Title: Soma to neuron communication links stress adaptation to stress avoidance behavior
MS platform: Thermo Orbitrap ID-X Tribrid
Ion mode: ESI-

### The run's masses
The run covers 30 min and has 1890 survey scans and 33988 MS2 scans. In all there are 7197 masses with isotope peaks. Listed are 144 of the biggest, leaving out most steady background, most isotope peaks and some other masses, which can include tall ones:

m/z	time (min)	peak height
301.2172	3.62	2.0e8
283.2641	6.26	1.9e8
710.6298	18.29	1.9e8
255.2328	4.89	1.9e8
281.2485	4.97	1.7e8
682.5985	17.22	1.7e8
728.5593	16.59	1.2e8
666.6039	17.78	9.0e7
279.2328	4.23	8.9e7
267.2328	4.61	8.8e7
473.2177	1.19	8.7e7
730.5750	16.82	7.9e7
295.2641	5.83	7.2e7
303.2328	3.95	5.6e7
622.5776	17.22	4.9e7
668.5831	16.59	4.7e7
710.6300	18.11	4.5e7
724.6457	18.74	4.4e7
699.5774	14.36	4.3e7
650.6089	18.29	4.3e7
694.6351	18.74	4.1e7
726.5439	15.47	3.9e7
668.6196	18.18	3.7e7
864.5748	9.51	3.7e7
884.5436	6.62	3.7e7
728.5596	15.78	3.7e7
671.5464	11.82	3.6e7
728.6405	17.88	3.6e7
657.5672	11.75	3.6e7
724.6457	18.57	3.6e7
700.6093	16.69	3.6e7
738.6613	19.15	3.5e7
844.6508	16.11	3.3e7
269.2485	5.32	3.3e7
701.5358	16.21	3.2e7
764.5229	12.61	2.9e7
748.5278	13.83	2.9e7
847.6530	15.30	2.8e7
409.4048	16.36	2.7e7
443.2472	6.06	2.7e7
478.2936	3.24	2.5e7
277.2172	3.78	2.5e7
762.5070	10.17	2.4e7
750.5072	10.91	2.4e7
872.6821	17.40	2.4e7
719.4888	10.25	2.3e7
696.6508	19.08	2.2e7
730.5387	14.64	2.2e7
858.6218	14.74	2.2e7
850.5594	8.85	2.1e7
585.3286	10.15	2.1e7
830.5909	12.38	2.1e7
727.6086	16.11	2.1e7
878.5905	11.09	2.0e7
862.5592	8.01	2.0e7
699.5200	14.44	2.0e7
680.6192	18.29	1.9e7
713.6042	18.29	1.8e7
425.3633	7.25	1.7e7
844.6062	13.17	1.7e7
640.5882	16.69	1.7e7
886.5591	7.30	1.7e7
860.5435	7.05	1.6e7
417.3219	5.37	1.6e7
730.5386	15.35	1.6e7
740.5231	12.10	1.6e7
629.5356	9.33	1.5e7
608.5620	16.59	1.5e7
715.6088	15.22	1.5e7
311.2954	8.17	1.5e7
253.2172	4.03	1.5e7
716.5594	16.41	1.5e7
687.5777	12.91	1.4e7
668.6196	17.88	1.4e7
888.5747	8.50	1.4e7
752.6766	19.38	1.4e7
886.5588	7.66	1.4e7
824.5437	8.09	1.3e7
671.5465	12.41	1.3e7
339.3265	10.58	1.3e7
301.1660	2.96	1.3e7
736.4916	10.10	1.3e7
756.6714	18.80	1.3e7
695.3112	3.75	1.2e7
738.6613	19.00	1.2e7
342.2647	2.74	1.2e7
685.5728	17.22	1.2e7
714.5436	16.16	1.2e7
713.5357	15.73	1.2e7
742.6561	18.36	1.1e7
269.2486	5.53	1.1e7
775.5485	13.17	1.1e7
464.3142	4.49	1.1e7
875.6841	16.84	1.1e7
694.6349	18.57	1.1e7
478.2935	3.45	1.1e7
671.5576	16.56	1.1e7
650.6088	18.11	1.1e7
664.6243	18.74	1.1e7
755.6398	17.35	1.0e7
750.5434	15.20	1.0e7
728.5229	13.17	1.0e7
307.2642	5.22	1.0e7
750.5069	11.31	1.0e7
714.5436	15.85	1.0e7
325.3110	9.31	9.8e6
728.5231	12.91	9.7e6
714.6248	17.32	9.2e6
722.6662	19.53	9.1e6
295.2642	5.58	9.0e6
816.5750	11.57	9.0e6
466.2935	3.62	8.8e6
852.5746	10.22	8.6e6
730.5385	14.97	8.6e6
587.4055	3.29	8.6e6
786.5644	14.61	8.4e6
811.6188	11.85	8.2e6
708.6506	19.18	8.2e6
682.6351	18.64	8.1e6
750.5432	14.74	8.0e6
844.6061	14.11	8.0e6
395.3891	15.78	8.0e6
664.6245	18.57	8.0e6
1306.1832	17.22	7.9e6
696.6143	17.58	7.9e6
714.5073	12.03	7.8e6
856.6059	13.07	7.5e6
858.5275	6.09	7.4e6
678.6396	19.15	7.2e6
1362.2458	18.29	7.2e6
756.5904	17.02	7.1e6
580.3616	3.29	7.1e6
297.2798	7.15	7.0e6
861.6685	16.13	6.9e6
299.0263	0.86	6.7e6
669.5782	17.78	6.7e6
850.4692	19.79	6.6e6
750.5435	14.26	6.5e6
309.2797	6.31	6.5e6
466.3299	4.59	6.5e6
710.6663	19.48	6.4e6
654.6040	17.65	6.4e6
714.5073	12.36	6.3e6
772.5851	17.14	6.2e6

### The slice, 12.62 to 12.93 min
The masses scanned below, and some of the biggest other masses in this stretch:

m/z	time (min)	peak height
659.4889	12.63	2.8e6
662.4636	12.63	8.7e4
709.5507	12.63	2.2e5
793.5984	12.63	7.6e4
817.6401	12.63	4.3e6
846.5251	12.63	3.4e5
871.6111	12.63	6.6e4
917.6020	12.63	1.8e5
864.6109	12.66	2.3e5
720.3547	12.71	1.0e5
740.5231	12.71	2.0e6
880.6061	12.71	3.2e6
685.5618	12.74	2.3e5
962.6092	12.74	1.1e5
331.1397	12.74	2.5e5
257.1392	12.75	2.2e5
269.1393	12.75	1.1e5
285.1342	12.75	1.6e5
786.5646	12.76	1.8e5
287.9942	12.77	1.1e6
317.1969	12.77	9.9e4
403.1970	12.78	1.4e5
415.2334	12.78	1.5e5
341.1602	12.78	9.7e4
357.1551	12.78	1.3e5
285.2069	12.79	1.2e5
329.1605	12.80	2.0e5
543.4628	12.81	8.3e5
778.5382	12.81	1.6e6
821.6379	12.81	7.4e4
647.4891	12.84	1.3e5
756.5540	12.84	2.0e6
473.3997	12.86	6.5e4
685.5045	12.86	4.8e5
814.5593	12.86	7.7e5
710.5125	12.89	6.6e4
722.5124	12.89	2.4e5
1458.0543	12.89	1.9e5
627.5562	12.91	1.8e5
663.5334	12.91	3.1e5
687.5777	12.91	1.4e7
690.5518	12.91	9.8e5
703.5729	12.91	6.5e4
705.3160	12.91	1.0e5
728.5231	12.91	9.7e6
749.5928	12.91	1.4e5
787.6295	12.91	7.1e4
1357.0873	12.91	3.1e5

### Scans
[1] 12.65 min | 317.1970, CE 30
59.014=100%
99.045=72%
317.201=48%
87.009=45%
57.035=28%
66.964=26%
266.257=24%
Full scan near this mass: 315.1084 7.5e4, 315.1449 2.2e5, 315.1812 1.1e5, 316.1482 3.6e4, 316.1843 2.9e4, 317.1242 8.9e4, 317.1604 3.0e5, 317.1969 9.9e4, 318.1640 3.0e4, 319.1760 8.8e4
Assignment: The ion is C16H29O6-.
Annotated peaks:
  m/z 57.035 C3H5O-
  m/z 59.014 C2H3O2-
  m/z 87.009 C3H3O3-
  m/z 99.045 C5H7O2-
  m/z 317.201 precursor

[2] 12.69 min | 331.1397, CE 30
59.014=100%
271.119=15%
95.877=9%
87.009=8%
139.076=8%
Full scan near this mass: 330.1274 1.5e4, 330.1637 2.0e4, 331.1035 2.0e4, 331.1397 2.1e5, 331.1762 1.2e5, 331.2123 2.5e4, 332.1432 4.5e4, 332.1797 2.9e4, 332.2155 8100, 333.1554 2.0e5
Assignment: The ion is C15H23O8-.
Annotated peaks:
  m/z 59.014 C2H3O2-
  m/z 87.009 C3H3O3-
  m/z 139.076 C8H11O2- (loss of C7H12O6)
  m/z 271.119 C13H19O6- (loss of C2H4O2)

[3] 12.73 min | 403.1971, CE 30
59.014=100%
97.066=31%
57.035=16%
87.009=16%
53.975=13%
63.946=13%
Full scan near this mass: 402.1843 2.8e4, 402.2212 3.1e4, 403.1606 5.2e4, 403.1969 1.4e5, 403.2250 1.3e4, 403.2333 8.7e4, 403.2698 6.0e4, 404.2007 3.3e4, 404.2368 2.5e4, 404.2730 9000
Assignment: The ion is C19H31O9-.
Annotated peaks:
  m/z 57.035 C3H5O-
  m/z 59.014 C2H3O2-
  m/z 87.009 C3H3O3-
  m/z 97.066 C6H9O-

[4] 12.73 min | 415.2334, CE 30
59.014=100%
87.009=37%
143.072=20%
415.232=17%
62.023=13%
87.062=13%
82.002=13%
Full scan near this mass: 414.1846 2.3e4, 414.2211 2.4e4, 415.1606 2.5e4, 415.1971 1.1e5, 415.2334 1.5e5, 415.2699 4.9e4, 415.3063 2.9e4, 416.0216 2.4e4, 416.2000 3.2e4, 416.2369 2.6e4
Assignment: The ion is C21H35O8-.
Annotated peaks:
  m/z 59.014 C2H3O2-
  m/z 87.009 C3H3O3-
  m/z 143.072 C7H11O3-
  m/z 415.232 precursor

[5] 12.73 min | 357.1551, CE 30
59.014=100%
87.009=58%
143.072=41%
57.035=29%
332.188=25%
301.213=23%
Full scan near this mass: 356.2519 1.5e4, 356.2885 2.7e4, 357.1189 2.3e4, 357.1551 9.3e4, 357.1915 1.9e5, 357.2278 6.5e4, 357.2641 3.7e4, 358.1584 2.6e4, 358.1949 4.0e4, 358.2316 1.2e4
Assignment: The ion is C17H25O8-.
Annotated peaks:
  m/z 57.035 C3H5O-
  m/z 59.014 C2H3O2-
  m/z 87.009 C3H3O3-

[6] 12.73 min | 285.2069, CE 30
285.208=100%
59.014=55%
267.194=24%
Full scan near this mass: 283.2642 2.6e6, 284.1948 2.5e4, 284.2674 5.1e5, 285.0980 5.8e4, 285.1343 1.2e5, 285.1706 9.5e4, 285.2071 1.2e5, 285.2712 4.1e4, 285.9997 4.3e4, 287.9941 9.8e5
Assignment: The ion is C16H29O4-.
Annotated peaks:
  m/z 59.014 C2H3O2-
  m/z 285.208 precursor

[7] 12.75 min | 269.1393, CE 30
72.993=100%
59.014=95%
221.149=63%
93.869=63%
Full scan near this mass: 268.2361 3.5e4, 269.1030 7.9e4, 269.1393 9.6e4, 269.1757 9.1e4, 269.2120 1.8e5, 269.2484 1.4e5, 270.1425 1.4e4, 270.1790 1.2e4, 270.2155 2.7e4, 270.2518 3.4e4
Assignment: Best ion formula, uncertain: C14H21O5-. The spectrum may be mixed.
Annotated peaks:
  m/z 59.014 C2H3O2-
  m/z 72.993 C2HO3- (loss of C12H20O2)

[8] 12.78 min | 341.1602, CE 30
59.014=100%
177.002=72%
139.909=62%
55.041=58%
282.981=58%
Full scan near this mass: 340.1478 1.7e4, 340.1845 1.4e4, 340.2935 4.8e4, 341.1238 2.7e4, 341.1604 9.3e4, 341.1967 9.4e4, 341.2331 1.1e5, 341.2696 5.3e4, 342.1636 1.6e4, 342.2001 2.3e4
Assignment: Best ion formula, uncertain: C17H25O7-. The spectrum may be mixed.

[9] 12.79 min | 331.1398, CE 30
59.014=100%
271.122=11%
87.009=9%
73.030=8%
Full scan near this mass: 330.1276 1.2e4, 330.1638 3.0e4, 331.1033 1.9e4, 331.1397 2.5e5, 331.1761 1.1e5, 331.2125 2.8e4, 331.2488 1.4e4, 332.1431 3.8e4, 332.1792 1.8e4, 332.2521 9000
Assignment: The ion is C15H23O8-.
Annotated peaks:
  m/z 59.014 C2H3O2-
  m/z 73.030 C3H5O2-
  m/z 87.009 C3H3O3-

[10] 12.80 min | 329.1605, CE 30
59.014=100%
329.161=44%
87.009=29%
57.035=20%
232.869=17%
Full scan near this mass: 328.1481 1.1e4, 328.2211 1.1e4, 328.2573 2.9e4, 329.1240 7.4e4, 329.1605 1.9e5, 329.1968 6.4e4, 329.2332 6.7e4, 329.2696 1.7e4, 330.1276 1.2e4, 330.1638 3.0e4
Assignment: Best ion formula, uncertain: C16H25O7-. The spectrum may be mixed.
Annotated peaks:
  m/z 57.035 C3H5O-
  m/z 59.014 C2H3O2-
  m/z 87.009 C3H3O3-
  m/z 329.161 precursor

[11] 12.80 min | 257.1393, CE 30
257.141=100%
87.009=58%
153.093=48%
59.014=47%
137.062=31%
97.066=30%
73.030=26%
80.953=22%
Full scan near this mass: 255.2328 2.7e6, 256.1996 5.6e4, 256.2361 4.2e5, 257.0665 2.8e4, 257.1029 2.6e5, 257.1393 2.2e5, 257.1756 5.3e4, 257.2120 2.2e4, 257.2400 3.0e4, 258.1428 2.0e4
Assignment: The ion is C13H21O5-.
Annotated peaks:
  m/z 59.014 C2H3O2- (loss of C11H18O3)
  m/z 73.030 C3H5O2- (loss of C10H16O3)
  m/z 87.009 C3H3O3- (loss of C10H18O2)
  m/z 97.066 C6H9O- (loss of C7H12O4)
  m/z 153.093 C9H13O2- (loss of C4H8O3)
  m/z 257.141 precursor

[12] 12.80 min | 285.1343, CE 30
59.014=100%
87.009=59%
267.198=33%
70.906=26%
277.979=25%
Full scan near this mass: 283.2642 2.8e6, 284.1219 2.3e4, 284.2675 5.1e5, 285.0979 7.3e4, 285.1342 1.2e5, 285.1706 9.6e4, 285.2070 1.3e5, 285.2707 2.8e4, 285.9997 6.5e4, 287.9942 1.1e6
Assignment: The ion is C14H21O6-.
Annotated peaks:
  m/z 59.014 C2H3O2-
  m/z 87.009 C3H3O3- (loss of C11H18O3)

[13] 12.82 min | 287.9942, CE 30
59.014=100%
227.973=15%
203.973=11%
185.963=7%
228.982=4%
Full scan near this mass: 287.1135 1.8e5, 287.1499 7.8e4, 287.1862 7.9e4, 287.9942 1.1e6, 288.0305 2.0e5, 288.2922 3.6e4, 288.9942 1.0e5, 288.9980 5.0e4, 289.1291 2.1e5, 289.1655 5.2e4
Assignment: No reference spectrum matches. Candidate ion formulas, none certain: C6H11NO8PS-, score 0.16. Losses from the precursor: C2H4O2 to 227.973.

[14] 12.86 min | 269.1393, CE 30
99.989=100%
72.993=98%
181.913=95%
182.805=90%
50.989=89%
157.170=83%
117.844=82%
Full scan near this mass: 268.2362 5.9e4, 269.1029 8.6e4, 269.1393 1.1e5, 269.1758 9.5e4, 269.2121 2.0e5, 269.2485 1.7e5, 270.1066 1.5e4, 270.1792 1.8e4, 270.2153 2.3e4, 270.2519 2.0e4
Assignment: Best ion formula, uncertain: C14H21O5-. A better scan would help confirm this. The spectrum may be mixed.

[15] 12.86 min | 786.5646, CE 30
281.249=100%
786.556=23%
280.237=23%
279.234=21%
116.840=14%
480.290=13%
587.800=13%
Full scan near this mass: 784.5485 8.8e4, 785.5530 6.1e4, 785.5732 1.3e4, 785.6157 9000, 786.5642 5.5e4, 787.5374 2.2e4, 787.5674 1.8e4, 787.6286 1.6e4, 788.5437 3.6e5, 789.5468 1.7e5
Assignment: Best ion formula, uncertain: C43H81NO9P-. A better scan would help confirm this.
Annotated peaks:
  m/z 281.249 C18H33O2-
  m/z 786.556 precursor

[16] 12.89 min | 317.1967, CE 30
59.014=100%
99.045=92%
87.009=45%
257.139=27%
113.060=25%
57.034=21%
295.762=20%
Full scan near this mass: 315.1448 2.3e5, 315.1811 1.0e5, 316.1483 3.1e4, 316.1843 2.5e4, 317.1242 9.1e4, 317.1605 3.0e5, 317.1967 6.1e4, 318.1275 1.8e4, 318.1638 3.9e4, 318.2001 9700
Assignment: The ion is C16H29O6-.
Annotated peaks:
  m/z 57.034 C3H5O-
  m/z 59.014 C2H3O2-
  m/z 87.009 C3H3O3-
  m/z 99.045 C5H7O2-
  m/z 113.060 C6H9O2-
  m/z 257.139 C13H21O5- (loss of C3H8O)

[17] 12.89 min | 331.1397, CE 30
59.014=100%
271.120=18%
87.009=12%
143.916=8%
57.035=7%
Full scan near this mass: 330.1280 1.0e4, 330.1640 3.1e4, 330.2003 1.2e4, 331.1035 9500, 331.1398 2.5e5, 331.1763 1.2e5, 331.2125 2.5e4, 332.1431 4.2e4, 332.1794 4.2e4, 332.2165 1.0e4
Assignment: The ion is C15H23O8-.
Annotated peaks:
  m/z 57.035 C3H5O-
  m/z 59.014 C2H3O2-
  m/z 87.009 C3H3O3-
  m/z 271.120 C13H19O6- (loss of C2H4O2)

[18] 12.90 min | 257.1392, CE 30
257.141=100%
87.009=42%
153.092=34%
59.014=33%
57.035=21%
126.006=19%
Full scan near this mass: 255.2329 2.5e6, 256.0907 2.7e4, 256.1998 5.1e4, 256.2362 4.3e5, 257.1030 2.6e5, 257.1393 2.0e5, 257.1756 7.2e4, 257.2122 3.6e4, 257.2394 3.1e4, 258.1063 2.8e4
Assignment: The ion is C13H21O5-.
Annotated peaks:
  m/z 57.035 C3H5O-
  m/z 59.014 C2H3O2- (loss of C11H18O3)
  m/z 87.009 C3H3O3- (loss of C10H18O2)
  m/z 153.092 C9H13O2- (loss of C4H8O3)
  m/z 257.141 precursor

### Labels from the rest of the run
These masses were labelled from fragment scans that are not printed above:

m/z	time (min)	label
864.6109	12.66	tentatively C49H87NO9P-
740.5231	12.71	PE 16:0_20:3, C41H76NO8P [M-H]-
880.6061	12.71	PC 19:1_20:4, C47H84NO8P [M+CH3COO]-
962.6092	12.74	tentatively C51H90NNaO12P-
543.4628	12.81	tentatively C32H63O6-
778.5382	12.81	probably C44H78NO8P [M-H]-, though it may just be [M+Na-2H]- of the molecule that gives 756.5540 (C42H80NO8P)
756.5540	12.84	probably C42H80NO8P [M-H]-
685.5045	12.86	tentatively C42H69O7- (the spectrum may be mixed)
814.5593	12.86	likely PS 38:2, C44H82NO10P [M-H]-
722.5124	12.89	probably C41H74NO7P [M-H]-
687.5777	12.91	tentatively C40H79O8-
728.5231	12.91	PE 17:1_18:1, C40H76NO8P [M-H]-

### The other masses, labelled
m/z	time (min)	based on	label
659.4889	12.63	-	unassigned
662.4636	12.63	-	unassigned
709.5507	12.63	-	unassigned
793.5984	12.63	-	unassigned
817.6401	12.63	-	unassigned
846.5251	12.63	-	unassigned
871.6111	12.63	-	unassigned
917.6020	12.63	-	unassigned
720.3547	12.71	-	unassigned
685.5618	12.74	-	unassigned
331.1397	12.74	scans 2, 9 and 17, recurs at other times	C15H23O8- (perhaps background, or a peak's tail)
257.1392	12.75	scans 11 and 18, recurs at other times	C13H21O5- (perhaps background, or a peak's tail)
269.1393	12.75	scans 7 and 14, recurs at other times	tentatively C14H21O5- (the spectrum may be mixed) (perhaps background, or a peak's tail)
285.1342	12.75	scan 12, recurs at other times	C14H21O6- (perhaps background, or a peak's tail)
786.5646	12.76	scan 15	tentatively C43H81NO9P-
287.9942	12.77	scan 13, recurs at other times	unassigned (perhaps background, or a peak's tail)
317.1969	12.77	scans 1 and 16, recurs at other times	C16H29O6- (perhaps background, or a peak's tail)
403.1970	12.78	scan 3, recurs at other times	C19H31O9- (perhaps background, or a peak's tail)
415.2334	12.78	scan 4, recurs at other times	C21H35O8- (perhaps background, or a peak's tail)
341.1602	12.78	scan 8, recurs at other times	tentatively C17H25O7- (the spectrum may be mixed) (perhaps background, or a peak's tail)
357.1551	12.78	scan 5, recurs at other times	C17H25O8- (perhaps background, or a peak's tail)
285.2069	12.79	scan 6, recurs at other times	C16H29O4- (perhaps background, or a peak's tail)
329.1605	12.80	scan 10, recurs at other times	tentatively C16H25O7- (the spectrum may be mixed) (perhaps background, or a peak's tail)
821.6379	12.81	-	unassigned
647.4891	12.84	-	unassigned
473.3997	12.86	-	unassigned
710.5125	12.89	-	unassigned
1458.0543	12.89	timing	probably [2M-H]- of the molecule that gives 728.5231 (PE 17:1_18:1)
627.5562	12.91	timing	probably [M-H]- of the molecule that gives 687.5777 (tentatively C38H76O6)
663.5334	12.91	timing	probably [M+Cl]- of the molecule that gives 687.5777 (tentatively C38H76O6)
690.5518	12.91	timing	probably [M+NO3]- of the molecule that gives 687.5777 (tentatively C38H76O6)
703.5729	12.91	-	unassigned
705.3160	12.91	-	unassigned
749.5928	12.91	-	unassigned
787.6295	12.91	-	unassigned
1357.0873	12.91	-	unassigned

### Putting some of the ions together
- At 12.91 min, 2 masses probably come from one molecule, PE 17:1_18:1 (C40H76NO8P): 728.5231 [M-H]- and 1458.0543 [2M-H]-.
- At 12.91 min, 4 masses probably come from one molecule, C38H76O6: 687.5777 [M+CH3COO]-, 627.5562 [M-H]-, 663.5334 [M+Cl]- and 690.5518 [M+NO3]-.